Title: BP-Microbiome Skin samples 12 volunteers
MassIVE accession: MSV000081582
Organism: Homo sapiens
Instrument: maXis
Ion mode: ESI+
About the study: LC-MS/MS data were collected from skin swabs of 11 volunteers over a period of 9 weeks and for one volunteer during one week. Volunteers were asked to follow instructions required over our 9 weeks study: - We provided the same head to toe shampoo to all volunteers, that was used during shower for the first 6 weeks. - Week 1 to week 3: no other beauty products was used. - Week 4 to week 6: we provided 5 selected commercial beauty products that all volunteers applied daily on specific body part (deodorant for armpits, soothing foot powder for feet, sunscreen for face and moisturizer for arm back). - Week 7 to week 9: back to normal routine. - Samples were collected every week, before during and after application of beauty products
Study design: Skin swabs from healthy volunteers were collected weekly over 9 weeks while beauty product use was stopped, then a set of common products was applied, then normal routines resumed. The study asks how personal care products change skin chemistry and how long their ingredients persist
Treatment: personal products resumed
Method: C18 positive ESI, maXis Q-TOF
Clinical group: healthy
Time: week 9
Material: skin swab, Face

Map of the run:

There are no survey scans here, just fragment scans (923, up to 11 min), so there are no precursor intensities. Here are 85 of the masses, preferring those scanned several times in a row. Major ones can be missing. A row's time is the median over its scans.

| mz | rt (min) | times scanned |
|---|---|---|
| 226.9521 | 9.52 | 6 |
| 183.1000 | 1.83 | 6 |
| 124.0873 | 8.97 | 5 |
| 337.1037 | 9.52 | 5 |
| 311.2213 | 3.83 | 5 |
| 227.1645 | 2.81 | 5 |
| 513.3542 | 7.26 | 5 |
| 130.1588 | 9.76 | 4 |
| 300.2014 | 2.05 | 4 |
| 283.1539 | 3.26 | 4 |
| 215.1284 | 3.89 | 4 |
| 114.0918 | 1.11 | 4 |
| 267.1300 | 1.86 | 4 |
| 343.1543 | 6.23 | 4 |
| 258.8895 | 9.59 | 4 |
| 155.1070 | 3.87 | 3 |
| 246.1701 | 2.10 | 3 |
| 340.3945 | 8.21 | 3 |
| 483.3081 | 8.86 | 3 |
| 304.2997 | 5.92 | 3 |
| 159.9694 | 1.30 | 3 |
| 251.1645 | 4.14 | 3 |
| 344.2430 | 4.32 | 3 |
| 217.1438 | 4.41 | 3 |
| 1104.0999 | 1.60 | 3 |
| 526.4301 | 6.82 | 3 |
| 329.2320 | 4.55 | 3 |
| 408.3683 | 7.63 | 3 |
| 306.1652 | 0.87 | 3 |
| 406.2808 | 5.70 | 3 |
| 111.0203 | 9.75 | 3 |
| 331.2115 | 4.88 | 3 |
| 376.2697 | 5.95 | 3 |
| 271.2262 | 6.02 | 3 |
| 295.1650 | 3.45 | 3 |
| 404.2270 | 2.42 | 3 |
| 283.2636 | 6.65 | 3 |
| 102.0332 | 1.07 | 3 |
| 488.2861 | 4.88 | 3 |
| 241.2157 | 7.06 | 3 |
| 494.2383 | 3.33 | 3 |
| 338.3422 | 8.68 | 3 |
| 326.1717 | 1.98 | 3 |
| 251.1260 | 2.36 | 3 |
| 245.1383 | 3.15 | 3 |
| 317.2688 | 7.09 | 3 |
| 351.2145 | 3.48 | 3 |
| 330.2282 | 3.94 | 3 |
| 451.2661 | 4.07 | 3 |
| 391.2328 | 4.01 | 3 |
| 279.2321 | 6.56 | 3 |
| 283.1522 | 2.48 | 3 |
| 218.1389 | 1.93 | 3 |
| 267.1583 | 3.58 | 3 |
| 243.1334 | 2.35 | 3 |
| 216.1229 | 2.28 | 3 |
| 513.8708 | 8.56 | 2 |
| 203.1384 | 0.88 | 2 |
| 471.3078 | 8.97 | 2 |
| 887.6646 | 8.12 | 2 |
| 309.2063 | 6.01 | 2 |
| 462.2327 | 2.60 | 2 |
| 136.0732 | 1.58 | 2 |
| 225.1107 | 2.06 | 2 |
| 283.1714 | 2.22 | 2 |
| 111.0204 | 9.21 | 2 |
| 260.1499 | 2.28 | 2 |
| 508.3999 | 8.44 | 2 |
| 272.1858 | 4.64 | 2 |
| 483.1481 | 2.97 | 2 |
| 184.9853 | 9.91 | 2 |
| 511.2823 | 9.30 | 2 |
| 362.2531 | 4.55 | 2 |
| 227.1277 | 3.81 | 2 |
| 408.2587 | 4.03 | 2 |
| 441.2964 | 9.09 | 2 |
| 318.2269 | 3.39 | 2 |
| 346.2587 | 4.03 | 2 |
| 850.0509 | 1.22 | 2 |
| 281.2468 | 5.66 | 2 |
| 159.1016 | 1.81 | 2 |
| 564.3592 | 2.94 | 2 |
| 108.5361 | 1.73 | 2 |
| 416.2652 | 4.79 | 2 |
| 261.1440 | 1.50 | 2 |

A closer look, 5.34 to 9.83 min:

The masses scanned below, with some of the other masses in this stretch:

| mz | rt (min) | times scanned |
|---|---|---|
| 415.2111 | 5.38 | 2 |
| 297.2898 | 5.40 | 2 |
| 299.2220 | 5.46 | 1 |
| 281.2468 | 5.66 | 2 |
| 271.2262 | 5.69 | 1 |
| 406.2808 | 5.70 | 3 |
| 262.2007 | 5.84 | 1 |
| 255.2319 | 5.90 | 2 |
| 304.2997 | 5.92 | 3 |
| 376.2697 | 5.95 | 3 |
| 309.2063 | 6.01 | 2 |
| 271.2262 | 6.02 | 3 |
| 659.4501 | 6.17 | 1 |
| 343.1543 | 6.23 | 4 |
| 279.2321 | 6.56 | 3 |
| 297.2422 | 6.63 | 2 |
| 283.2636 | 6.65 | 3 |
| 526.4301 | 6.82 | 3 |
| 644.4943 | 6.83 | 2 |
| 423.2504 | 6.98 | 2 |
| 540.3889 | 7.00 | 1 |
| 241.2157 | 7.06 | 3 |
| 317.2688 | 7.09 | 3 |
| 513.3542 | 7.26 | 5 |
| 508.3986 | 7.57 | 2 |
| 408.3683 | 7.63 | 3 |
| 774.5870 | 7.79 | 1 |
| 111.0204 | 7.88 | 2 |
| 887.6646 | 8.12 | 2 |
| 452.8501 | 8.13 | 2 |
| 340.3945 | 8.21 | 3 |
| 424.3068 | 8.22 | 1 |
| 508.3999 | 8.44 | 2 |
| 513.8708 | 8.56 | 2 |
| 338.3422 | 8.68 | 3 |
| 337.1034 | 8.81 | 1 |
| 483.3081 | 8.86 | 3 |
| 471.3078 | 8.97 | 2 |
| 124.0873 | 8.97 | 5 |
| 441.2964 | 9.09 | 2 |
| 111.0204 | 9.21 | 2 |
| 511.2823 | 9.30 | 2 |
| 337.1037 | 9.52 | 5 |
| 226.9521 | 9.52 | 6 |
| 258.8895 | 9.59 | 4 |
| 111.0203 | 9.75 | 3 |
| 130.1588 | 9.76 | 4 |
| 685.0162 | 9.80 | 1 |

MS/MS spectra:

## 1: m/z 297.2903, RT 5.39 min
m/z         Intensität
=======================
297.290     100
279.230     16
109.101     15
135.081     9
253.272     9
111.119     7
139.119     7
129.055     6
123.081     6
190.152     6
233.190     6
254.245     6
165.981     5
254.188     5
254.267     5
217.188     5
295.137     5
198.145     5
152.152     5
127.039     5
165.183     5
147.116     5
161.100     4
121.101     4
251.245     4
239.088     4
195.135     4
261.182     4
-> Unassigned.

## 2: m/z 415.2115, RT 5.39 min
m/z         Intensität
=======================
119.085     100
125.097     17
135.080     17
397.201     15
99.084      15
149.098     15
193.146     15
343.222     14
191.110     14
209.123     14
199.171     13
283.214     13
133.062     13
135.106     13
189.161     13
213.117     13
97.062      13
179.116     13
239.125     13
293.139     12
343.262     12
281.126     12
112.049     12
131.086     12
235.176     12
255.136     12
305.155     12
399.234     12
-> Ion formula probably C24H31O6+. A better scan would help confirm this. Some main peaks are unassigned, so the spectrum may be mixed.

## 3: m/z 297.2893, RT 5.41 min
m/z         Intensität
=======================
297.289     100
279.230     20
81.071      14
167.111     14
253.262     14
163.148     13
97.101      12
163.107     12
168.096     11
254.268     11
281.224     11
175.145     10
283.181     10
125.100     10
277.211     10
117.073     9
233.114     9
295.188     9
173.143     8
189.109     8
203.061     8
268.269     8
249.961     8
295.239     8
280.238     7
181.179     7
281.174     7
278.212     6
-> By mass alone: 97.101 C7H13+, 81.071 C6H9+.

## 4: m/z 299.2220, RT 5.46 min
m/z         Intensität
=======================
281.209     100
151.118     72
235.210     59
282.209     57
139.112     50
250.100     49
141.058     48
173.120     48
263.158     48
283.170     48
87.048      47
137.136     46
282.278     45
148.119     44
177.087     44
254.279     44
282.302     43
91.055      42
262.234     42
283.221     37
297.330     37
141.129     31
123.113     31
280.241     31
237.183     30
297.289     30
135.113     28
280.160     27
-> Ion formula probably C17H31O4+. Some main peaks are unassigned, so the spectrum may be mixed.

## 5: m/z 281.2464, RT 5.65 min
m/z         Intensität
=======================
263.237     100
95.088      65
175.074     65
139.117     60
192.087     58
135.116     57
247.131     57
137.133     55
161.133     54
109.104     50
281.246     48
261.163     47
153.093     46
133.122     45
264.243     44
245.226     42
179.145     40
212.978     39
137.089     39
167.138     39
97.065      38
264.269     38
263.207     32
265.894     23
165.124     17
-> Ion formula probably C18H33O2+. Some main peaks are unassigned, so the spectrum may be mixed.

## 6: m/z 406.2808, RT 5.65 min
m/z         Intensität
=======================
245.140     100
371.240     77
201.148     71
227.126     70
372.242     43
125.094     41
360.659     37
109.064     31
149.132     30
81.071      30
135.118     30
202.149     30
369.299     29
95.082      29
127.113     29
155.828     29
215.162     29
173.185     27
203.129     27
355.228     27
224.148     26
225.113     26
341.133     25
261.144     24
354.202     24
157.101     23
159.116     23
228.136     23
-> Ion formula C20H40NO7+; adduct and structure open. A better scan would help confirm this.

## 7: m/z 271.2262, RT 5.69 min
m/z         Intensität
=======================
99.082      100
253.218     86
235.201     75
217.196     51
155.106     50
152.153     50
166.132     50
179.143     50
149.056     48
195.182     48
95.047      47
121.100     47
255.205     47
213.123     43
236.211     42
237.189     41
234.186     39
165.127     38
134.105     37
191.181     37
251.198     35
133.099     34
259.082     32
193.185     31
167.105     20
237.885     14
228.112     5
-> Ion formula probably C16H31O3+. Some main peaks are unassigned, so the spectrum may be mixed.

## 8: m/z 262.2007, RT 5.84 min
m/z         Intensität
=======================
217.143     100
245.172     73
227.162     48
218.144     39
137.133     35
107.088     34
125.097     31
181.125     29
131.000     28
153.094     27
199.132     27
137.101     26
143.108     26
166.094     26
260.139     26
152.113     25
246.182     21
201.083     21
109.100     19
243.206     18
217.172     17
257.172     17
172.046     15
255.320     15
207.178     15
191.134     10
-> Ion formula probably C13H28NO4+. Estimated probability 0.81.
Assigned peaks: 109.100 = C8H13+; 125.097 = C8H13O+; 137.133 = C10H17+; 143.108 = C8H15O2+ (C5H13NO2 lost); 199.132 = C11H19O3+; 217.143 = C11H21O4+ (C2H7N lost); 227.162 = C13H23O3+ (H2O + NH3 lost); 245.172 = C13H25O4+ (NH3 lost)

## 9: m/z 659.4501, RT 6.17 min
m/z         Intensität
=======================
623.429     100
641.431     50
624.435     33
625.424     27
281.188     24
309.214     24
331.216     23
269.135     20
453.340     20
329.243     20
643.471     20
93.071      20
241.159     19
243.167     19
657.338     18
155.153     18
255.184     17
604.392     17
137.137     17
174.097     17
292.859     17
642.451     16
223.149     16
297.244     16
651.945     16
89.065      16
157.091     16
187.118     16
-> Mass differences fit 2 H2O to 623.429. By mass alone: 155.153 C9H19N2+, 93.071 C7H9+.

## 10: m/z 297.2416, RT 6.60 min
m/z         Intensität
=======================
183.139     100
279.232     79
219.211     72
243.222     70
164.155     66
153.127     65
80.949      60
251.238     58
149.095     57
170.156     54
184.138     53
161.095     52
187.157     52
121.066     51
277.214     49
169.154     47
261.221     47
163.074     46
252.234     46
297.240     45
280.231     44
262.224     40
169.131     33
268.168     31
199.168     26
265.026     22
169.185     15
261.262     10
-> Ion formula probably C18H33O3+. Estimated probability 0.85.
Assigned peaks: 121.066 = C8H9O+; 149.095 = C10H13O+; 153.127 = C10H17O+ (C8H16O2 lost); 161.095 = C11H13O+; 183.139 = C11H19O2+ (C7H14O lost); 199.168 = C12H23O2+ (C6H10O lost); 219.211 = C16H27+ (C2H6O3 lost); 251.238 = C17H31O+ (CH2O2 lost); 261.221 = C18H29O+ (2 H2O lost); 279.232 = C18H31O2+ (H2O lost); 297.240 = C18H33O3+ (precursor)

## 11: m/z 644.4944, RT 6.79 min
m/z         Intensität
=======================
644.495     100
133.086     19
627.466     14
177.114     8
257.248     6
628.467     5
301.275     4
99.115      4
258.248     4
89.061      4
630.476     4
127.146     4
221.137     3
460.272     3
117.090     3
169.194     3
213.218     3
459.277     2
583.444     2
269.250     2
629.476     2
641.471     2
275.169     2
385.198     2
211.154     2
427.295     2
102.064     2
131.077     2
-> Ion formula C32H70NO11+; adduct and structure open. Estimated probability 0.97.
Assigned peaks: 89.061 = C4H9O2+; 99.115 = C7H15+; 117.090 = C6H13O2+; 133.086 = C6H13O3+; 169.194 = C12H25+; 221.137 = C10H21O5+; 257.248 = C16H33O2+; 301.275 = C18H37O3+; 459.277 = C20H43O11+ (C12H27N lost); 460.272 = C19H42NO11+ (C13H28 lost); 583.444 = C30H63O10+ (C2H7NO lost); 627.466 = C32H67O11+ (NH3 lost); 644.495 = C32H70NO11+ (precursor)

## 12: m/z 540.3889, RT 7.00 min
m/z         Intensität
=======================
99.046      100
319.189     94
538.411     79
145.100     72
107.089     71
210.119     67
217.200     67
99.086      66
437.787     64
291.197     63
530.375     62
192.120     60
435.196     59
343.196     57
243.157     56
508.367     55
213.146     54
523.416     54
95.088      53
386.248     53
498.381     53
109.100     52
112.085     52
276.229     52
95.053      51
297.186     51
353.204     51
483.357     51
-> Ion formula probably C30H54NO7+. Some main peaks are unassigned, so the spectrum may be mixed.

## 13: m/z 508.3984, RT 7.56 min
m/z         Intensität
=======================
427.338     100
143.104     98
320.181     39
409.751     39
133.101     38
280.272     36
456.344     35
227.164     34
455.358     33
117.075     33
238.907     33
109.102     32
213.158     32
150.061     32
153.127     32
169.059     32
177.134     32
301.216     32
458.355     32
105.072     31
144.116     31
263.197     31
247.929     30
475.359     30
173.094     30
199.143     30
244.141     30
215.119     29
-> Ion formula probably C30H54NO5+. Some main peaks are unassigned, so the spectrum may be mixed.

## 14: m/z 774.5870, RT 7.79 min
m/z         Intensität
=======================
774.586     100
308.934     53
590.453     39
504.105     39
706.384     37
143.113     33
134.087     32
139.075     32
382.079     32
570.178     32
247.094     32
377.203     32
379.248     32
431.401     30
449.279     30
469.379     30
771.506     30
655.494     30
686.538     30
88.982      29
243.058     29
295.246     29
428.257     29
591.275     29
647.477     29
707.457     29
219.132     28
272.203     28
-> Ion formula probably C39H84NO13+. A better scan would help confirm this.

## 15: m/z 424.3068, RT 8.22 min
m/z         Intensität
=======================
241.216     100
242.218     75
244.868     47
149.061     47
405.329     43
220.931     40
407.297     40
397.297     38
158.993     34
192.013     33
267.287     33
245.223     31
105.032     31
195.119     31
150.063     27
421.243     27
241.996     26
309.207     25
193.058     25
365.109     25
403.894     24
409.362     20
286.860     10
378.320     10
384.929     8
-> Ion formula probably C24H42NO5+. Some main peaks are unassigned, so the spectrum may be mixed.

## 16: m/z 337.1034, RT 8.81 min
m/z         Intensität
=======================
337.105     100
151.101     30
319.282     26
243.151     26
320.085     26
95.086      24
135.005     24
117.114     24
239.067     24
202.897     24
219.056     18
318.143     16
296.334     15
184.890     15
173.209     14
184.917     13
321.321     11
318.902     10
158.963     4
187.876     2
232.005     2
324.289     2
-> By mass alone: 117.114 C4H13N4+, 95.086 C7H11+.

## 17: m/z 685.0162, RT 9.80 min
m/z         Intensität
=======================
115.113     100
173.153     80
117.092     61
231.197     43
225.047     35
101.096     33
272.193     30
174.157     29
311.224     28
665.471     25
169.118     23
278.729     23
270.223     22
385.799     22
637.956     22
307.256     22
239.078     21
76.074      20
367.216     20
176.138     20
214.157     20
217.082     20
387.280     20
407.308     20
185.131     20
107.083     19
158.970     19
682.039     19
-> By mass alone: 115.113 C7H15O+, 76.074 C3H10NO+.

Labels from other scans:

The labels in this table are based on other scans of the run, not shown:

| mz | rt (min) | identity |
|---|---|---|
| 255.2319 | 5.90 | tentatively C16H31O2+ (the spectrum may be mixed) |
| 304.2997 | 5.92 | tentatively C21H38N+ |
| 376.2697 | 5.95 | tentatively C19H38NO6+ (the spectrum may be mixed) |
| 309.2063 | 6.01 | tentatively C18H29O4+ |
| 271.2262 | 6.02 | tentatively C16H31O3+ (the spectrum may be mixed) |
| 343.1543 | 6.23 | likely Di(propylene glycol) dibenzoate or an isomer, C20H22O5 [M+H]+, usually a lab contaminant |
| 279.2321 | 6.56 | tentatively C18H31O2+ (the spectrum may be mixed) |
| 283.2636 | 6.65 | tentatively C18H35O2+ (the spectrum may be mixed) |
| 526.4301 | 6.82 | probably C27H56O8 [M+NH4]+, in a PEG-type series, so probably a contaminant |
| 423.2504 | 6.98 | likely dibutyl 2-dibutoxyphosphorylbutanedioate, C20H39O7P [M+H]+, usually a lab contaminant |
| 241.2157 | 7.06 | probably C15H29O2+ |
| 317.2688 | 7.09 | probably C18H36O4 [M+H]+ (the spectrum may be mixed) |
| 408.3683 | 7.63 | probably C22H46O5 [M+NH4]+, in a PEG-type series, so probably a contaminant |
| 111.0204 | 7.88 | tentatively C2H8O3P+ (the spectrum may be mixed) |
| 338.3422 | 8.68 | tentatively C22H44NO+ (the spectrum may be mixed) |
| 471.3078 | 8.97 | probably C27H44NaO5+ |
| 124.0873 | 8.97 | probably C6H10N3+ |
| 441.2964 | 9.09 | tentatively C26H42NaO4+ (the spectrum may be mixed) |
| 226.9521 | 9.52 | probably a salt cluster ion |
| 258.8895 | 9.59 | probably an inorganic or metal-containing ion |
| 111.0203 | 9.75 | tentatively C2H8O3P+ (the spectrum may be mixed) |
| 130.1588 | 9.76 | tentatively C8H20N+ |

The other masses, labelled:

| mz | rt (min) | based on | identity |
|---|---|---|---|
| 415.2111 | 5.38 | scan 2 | tentatively C24H31O6+ (the spectrum may be mixed) |
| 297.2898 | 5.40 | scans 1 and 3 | unlabelled |
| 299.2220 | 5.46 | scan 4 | tentatively C17H31O4+ (the spectrum may be mixed) |
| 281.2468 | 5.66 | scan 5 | tentatively C18H33O2+ (the spectrum may be mixed) |
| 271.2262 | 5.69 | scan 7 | tentatively C16H31O3+ (the spectrum may be mixed) |
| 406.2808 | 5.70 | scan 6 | probably C20H40NO7+ |
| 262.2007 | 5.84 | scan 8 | tentatively C13H28NO4+ |
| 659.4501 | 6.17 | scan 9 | unlabelled |
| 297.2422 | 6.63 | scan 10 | tentatively C18H33O3+ |
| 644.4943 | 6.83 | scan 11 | C32H70NO11+ |
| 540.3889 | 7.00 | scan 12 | tentatively C30H54NO7+ (the spectrum may be mixed) |
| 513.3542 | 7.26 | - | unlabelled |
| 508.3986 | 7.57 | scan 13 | tentatively C30H54NO5+ (the spectrum may be mixed) |
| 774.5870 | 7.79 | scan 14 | tentatively C39H84NO13+ |
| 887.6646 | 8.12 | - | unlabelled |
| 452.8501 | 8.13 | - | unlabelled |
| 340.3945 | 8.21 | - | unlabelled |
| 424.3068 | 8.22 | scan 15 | tentatively C24H42NO5+ (the spectrum may be mixed) |
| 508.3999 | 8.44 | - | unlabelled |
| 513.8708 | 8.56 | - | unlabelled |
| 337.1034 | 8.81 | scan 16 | unlabelled |
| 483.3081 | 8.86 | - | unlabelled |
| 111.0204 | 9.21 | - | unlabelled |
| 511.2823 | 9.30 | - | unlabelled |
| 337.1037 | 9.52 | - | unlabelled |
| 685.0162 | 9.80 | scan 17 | unlabelled |